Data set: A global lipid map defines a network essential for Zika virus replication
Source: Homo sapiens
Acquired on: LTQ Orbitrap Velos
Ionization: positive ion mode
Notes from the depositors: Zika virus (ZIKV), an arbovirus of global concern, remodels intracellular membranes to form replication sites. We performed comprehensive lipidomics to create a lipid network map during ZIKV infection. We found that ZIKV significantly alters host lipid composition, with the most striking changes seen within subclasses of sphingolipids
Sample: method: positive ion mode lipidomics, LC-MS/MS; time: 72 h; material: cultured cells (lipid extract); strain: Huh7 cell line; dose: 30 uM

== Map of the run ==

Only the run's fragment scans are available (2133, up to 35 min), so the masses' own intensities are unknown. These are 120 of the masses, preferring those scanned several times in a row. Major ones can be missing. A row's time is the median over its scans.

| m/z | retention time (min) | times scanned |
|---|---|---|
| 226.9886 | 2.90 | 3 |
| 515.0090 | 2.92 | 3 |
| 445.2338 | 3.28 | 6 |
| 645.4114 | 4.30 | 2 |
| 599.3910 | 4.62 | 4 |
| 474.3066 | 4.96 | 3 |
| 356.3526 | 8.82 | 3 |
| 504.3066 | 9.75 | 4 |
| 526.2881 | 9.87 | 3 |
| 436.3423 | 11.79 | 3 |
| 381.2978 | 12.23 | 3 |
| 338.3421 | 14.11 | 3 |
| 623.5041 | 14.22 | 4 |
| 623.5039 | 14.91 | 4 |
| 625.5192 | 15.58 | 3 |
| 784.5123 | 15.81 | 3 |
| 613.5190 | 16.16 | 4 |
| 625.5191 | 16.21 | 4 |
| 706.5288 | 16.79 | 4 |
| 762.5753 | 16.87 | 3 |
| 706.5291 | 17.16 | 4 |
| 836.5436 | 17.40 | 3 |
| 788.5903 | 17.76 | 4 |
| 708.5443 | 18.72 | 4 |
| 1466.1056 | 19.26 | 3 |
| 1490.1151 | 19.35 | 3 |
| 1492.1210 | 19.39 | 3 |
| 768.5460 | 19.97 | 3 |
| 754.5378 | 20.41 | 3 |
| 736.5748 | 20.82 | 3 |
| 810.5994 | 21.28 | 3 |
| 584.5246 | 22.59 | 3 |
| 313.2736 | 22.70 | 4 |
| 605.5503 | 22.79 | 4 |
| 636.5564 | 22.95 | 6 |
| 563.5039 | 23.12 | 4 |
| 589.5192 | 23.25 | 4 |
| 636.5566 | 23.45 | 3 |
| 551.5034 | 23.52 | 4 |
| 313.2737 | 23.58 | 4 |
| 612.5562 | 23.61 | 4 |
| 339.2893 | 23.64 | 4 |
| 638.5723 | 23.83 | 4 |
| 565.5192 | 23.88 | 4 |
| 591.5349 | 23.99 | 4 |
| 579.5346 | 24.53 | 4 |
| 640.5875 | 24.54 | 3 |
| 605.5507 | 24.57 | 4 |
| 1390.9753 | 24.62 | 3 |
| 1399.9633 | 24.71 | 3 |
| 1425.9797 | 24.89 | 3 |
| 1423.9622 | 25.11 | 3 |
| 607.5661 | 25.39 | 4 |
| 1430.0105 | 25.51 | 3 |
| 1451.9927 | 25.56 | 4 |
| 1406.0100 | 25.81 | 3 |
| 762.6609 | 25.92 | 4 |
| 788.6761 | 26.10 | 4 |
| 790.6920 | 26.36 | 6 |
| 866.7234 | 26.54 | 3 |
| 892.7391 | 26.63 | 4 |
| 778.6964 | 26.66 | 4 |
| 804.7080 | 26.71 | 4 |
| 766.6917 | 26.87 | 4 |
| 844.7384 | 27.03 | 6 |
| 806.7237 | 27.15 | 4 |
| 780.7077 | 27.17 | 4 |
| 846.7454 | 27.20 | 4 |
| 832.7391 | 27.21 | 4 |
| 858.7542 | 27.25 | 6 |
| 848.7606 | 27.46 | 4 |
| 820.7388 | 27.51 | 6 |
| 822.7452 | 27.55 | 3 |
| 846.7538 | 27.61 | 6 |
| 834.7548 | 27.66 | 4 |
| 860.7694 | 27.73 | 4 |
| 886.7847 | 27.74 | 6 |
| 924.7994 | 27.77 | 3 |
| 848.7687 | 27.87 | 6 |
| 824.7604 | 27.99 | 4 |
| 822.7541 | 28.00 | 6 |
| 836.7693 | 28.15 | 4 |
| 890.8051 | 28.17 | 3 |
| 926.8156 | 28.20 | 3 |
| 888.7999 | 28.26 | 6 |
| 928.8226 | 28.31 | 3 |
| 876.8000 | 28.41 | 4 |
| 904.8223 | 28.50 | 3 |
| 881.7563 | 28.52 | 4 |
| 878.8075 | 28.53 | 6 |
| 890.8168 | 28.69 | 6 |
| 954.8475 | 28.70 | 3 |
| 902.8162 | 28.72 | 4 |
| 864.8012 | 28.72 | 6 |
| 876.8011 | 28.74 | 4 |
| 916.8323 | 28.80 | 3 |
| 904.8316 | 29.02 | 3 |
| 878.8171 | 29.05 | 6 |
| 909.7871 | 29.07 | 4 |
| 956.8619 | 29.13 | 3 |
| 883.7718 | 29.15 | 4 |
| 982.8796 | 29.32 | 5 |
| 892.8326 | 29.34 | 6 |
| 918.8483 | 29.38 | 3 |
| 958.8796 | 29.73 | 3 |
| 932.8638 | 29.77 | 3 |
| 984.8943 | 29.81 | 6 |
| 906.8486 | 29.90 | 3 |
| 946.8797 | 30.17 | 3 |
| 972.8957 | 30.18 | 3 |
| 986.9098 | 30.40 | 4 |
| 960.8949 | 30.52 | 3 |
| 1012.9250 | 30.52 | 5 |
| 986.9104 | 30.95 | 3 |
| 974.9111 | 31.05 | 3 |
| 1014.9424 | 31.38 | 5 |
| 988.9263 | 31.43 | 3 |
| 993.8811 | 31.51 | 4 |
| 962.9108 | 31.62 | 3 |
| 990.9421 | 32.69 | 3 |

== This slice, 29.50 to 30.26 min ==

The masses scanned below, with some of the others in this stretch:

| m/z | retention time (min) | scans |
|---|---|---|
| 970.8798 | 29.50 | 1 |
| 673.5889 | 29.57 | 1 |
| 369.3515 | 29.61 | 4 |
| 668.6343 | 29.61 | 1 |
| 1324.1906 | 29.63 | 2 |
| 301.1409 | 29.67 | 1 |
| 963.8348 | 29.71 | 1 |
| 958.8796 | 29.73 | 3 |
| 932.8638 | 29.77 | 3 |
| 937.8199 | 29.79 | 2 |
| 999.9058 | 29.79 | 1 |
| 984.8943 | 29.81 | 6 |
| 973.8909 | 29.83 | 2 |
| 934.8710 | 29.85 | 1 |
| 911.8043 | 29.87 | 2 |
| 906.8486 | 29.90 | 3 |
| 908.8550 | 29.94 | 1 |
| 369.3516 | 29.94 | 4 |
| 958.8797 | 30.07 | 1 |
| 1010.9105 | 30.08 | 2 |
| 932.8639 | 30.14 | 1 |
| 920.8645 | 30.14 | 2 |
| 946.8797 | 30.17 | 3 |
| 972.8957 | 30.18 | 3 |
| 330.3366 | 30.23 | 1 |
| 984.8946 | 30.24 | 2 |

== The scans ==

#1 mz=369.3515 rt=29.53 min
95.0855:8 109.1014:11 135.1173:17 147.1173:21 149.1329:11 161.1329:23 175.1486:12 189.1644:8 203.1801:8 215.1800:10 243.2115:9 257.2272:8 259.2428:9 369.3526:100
The ion is C27H45+. Class: Steroids and steroid derivatives.
Assigned peaks:
  369.3526 C27H45+ (precursor)
  259.2428 C19H31+
  257.2272 C19H29+
  243.2115 C18H27+
  215.1800 C16H23+
  203.1801 C15H23+
  189.1644 C14H21+
  175.1486 C13H19+
  161.1329 C12H17+
  149.1329 C11H17+
  147.1173 C11H15+
  135.1173 C10H15+
  109.1014 C8H13+
  95.0855 C7H11+

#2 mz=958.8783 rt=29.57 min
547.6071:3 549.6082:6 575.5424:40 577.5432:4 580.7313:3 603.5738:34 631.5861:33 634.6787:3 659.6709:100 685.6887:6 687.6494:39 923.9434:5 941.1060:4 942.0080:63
Ion formula probably C61H116NO6+.
Assigned peaks:
  687.6494 C42H87O6+
  685.6887 C47H89O2+
  659.6709 C45H87O2+
  631.5861 C38H79O6+
  603.5738 C40H75O3+
  575.5424 C38H71O3+

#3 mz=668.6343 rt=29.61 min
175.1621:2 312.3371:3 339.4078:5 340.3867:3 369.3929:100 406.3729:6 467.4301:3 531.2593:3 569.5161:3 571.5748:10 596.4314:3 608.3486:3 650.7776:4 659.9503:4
Ion formula probably C45H82NO2+. This scan alone may not settle the call.

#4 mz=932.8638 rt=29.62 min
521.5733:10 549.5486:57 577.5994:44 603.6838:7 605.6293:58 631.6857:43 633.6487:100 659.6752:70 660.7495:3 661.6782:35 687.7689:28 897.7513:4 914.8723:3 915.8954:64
Ion formula probably C59H114NO6+.

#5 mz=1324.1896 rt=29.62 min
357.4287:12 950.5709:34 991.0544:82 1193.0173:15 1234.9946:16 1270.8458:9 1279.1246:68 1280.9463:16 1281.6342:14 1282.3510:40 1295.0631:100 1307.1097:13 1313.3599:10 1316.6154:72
The ion is C90H156NaO4+. Another ion of the same compound would help confirm this. Much of the strong signal is not assigned to this ion.

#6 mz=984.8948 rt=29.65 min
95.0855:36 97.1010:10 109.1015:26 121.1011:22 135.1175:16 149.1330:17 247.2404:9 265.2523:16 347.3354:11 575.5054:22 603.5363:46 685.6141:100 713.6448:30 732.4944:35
Level 3: TG 60:4 | C63H114O6 | [M+NH4]+.
Assigned peaks:
  713.6448 C47H85O4+
  685.6141 C45H81O4+
  603.5363 C39H71O4+
  575.5054 C37H67O4+
  265.2523 C18H33O+
  149.1330 C11H17+
  135.1175 C10H15+
  121.1011 C9H13+
  109.1015 C8H13+
  97.1010 C7H13+
  95.0855 C7H11+

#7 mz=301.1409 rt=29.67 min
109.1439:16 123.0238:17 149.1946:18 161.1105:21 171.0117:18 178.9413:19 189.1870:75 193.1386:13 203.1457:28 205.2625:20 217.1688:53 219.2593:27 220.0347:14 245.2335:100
Ion formula probably C16H22NaO4+. This scan alone may not settle the call. Much of the strong signal is not assigned to this ion.

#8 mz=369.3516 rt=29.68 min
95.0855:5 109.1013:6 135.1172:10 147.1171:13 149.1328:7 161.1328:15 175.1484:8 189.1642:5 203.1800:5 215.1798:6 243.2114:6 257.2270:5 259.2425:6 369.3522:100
The ion is C27H45+. Class: Steroids and steroid derivatives.
Assigned peaks:
  369.3522 C27H45+ (precursor)
  259.2425 C19H31+
  257.2270 C19H29+
  243.2114 C18H27+
  215.1798 C16H23+
  203.1800 C15H23+
  189.1642 C14H21+
  175.1484 C13H19+
  161.1328 C12H17+
  149.1328 C11H17+
  147.1171 C11H15+
  135.1172 C10H15+
  109.1013 C8H13+
  95.0855 C7H11+

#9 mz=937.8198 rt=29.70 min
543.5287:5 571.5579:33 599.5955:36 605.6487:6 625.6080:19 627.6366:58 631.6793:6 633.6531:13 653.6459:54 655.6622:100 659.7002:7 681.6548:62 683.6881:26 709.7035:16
Ion formula probably C59H110NaO6+.
Assigned peaks:
  655.6622 C42H87O4+
  653.6459 C42H85O4+
  633.6531 C43H85O2+
  631.6793 C44H87O+
  599.5955 C38H79O4+

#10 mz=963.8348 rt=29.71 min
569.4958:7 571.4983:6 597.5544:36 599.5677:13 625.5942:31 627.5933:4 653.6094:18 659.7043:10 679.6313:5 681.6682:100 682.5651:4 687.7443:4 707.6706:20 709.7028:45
Ion formula probably C61H112NaO6+. This scan alone may not settle the call.

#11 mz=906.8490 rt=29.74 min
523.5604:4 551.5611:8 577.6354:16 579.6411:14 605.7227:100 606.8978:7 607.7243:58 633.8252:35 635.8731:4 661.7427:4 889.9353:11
Ion formula probably C57H112NO6+.

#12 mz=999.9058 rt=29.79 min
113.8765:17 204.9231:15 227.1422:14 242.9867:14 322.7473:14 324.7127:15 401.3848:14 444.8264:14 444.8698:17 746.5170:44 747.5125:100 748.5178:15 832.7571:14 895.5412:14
Ion formula probably C63H119N2O6+. Another ion of the same compound would help confirm this.

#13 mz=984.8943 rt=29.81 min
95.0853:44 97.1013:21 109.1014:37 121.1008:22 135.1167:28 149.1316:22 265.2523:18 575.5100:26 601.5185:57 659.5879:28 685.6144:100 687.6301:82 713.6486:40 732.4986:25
The ion is C63H118NO6+. Class: Glycerolipids.
Assigned peaks:
  713.6486 C47H85O4+
  687.6301 C45H83O4+
  685.6144 C45H81O4+
  659.5879 C42H77NO4+•
  601.5185 C39H69O4+
  265.2523 C18H33O+
  135.1167 C10H15+
  121.1008 C9H13+
  109.1014 C8H13+
  97.1013 C7H13+
  95.0853 C7H11+

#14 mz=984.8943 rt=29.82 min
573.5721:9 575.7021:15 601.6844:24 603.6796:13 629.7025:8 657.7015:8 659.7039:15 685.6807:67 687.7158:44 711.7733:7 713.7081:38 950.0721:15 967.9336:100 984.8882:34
Ion formula probably C63H118NO6+.

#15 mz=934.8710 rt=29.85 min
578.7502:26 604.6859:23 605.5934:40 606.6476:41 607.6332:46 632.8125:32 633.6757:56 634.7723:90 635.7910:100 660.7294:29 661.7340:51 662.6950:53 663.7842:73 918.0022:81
Ion formula probably C59H114NO6+. The selected precursor is its M+2 isotope peak.

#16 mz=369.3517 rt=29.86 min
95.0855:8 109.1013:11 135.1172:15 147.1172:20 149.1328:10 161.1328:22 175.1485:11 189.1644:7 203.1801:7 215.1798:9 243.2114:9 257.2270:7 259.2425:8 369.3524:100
The ion is C27H45+. Class: Steroids and steroid derivatives.
Assigned peaks:
  369.3524 C27H45+ (precursor)
  259.2425 C19H31+
  257.2270 C19H29+
  243.2114 C18H27+
  215.1798 C16H23+
  203.1801 C15H23+
  189.1644 C14H21+
  175.1485 C13H19+
  161.1328 C12H17+
  149.1328 C11H17+
  147.1172 C11H15+
  135.1172 C10H15+
  109.1013 C8H13+
  95.0855 C7H11+

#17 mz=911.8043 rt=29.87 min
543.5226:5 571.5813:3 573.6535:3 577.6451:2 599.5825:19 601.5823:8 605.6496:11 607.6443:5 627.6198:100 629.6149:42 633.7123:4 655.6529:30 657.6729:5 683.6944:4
The ion is C57H108NaO6+. This scan alone may not settle the call.

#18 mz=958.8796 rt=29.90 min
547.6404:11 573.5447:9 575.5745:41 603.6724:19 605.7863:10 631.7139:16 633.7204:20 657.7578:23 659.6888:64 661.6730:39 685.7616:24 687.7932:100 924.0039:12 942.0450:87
Ion formula probably C61H116NO6+.

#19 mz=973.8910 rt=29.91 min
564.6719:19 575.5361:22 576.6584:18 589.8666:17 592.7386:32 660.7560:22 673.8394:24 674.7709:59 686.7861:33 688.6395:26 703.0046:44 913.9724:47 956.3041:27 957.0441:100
Ion formula probably C61H117N2O6+. Another ion of the same compound would help confirm this.

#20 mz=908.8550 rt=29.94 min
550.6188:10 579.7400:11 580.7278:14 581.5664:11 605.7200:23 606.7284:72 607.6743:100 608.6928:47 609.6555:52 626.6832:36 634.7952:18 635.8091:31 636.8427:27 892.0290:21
Ion formula probably C57H112NO6+. The selected precursor is its M+2 isotope peak.

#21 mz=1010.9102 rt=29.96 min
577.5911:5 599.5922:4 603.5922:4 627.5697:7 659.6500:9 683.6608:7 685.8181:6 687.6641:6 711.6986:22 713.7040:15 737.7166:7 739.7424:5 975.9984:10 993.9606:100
Ion formula probably C65H120NO6+. Much of the strong signal is not assigned to this ion.

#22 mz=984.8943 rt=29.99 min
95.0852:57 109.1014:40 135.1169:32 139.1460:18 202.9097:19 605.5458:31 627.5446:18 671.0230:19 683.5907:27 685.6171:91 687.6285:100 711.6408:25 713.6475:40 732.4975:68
The ion is C63H118NO6+. Class: Glycerolipids.
Assigned peaks:
  713.6475 C47H85O4+
  687.6285 C45H83O4+
  685.6171 C45H81O4+
  135.1169 C10H15+
  109.1014 C8H13+
  95.0852 C7H11+

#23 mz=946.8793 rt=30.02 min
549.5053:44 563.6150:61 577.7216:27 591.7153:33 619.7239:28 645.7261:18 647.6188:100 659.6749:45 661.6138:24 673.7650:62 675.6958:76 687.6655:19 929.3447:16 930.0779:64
Ion formula probably C60H116NO6+.

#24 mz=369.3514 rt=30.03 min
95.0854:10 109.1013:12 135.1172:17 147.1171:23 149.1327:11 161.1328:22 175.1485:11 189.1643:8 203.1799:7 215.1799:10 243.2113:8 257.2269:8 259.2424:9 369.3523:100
The ion is C27H45+. Class: Steroids and steroid derivatives.
Assigned peaks:
  369.3523 C27H45+ (precursor)
  259.2424 C19H31+
  257.2269 C19H29+
  243.2113 C18H27+
  215.1799 C16H23+
  203.1799 C15H23+
  189.1643 C14H21+
  175.1485 C13H19+
  161.1328 C12H17+
  149.1327 C11H17+
  147.1171 C11H15+
  135.1172 C10H15+
  109.1013 C8H13+
  95.0854 C7H11+

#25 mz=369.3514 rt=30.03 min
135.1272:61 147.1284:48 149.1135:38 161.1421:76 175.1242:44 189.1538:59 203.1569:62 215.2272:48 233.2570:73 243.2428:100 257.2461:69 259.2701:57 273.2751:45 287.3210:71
The ion is C27H45+. This scan alone may not settle the call. Much of the strong signal is not assigned to this ion.

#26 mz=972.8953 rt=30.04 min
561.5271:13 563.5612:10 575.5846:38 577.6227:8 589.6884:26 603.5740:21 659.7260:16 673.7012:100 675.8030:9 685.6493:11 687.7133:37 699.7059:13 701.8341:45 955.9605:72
Ion formula probably C62H118NO6+.

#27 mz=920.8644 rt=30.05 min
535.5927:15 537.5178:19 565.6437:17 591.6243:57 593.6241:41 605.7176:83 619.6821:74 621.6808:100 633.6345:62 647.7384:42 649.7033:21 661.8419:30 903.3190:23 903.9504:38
Ion formula probably C58H114NO6+.

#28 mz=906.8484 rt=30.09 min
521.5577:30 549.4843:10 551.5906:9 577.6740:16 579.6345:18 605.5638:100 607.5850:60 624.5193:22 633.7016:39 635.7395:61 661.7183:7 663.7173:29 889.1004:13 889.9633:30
Ion formula probably C57H112NO6+.

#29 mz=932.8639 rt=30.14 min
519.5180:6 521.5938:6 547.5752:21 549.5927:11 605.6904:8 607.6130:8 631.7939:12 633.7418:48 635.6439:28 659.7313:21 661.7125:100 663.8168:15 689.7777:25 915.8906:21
Ion formula probably C59H114NO6+.

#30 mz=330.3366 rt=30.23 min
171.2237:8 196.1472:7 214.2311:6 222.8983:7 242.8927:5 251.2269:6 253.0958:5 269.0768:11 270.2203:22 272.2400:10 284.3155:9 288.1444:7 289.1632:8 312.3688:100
Ion formula probably C20H44NO2+.

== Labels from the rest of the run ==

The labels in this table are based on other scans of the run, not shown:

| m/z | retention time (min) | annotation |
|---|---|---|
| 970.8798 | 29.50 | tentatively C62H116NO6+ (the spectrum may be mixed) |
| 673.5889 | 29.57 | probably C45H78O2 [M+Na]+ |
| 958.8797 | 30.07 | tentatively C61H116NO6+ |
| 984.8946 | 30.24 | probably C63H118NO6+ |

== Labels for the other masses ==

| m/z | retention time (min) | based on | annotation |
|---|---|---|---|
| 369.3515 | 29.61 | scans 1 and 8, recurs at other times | C27H45+ (perhaps background, or a peak's tail) |
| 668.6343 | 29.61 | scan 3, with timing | probably [M+NH4]+ of the molecule that gives 673.5889 (C45H78O2) |
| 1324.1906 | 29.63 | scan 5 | probably C90H156NaO4+ (the spectrum may be mixed) |
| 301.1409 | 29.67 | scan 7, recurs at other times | tentatively C16H22NaO4+ (the spectrum may be mixed) (perhaps background, or a peak's tail) |
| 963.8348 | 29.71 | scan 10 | tentatively C61H112NaO6+ |
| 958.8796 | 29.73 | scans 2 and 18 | tentatively C61H116NO6+ |
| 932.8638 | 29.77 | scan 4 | tentatively C59H114NO6+ |
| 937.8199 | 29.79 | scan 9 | tentatively C59H110NaO6+ |
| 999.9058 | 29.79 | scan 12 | tentatively C63H119N2O6+ |
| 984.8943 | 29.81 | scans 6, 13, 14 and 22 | TG 60:4, C63H114O6 [M+NH4]+ |
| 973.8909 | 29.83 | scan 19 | tentatively C61H117N2O6+ |
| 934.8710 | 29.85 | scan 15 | perhaps an isotope peak of C59H114NO6+ |
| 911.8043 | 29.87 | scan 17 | probably C57H108NaO6+ |
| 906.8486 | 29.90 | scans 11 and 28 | tentatively C57H112NO6+ |
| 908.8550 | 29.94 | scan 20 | perhaps an isotope peak of C57H112NO6+ |
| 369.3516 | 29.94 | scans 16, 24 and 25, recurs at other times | C27H45+ (perhaps background, or a peak's tail) |
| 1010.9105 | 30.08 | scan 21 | tentatively C65H120NO6+ (the spectrum may be mixed) |
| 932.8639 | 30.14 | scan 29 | tentatively C59H114NO6+ |
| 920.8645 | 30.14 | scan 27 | tentatively C58H114NO6+ |
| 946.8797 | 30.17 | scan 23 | tentatively C60H116NO6+ |
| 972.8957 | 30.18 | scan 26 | tentatively C62H118NO6+ |
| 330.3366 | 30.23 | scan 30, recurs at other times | tentatively C20H44NO2+ (perhaps background, or a peak's tail) |

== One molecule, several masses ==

- At 29.57 min, 2 masses probably come from one molecule, C45H78O2: 673.5889 [M+Na]+ and 668.6343 [M+NH4]+.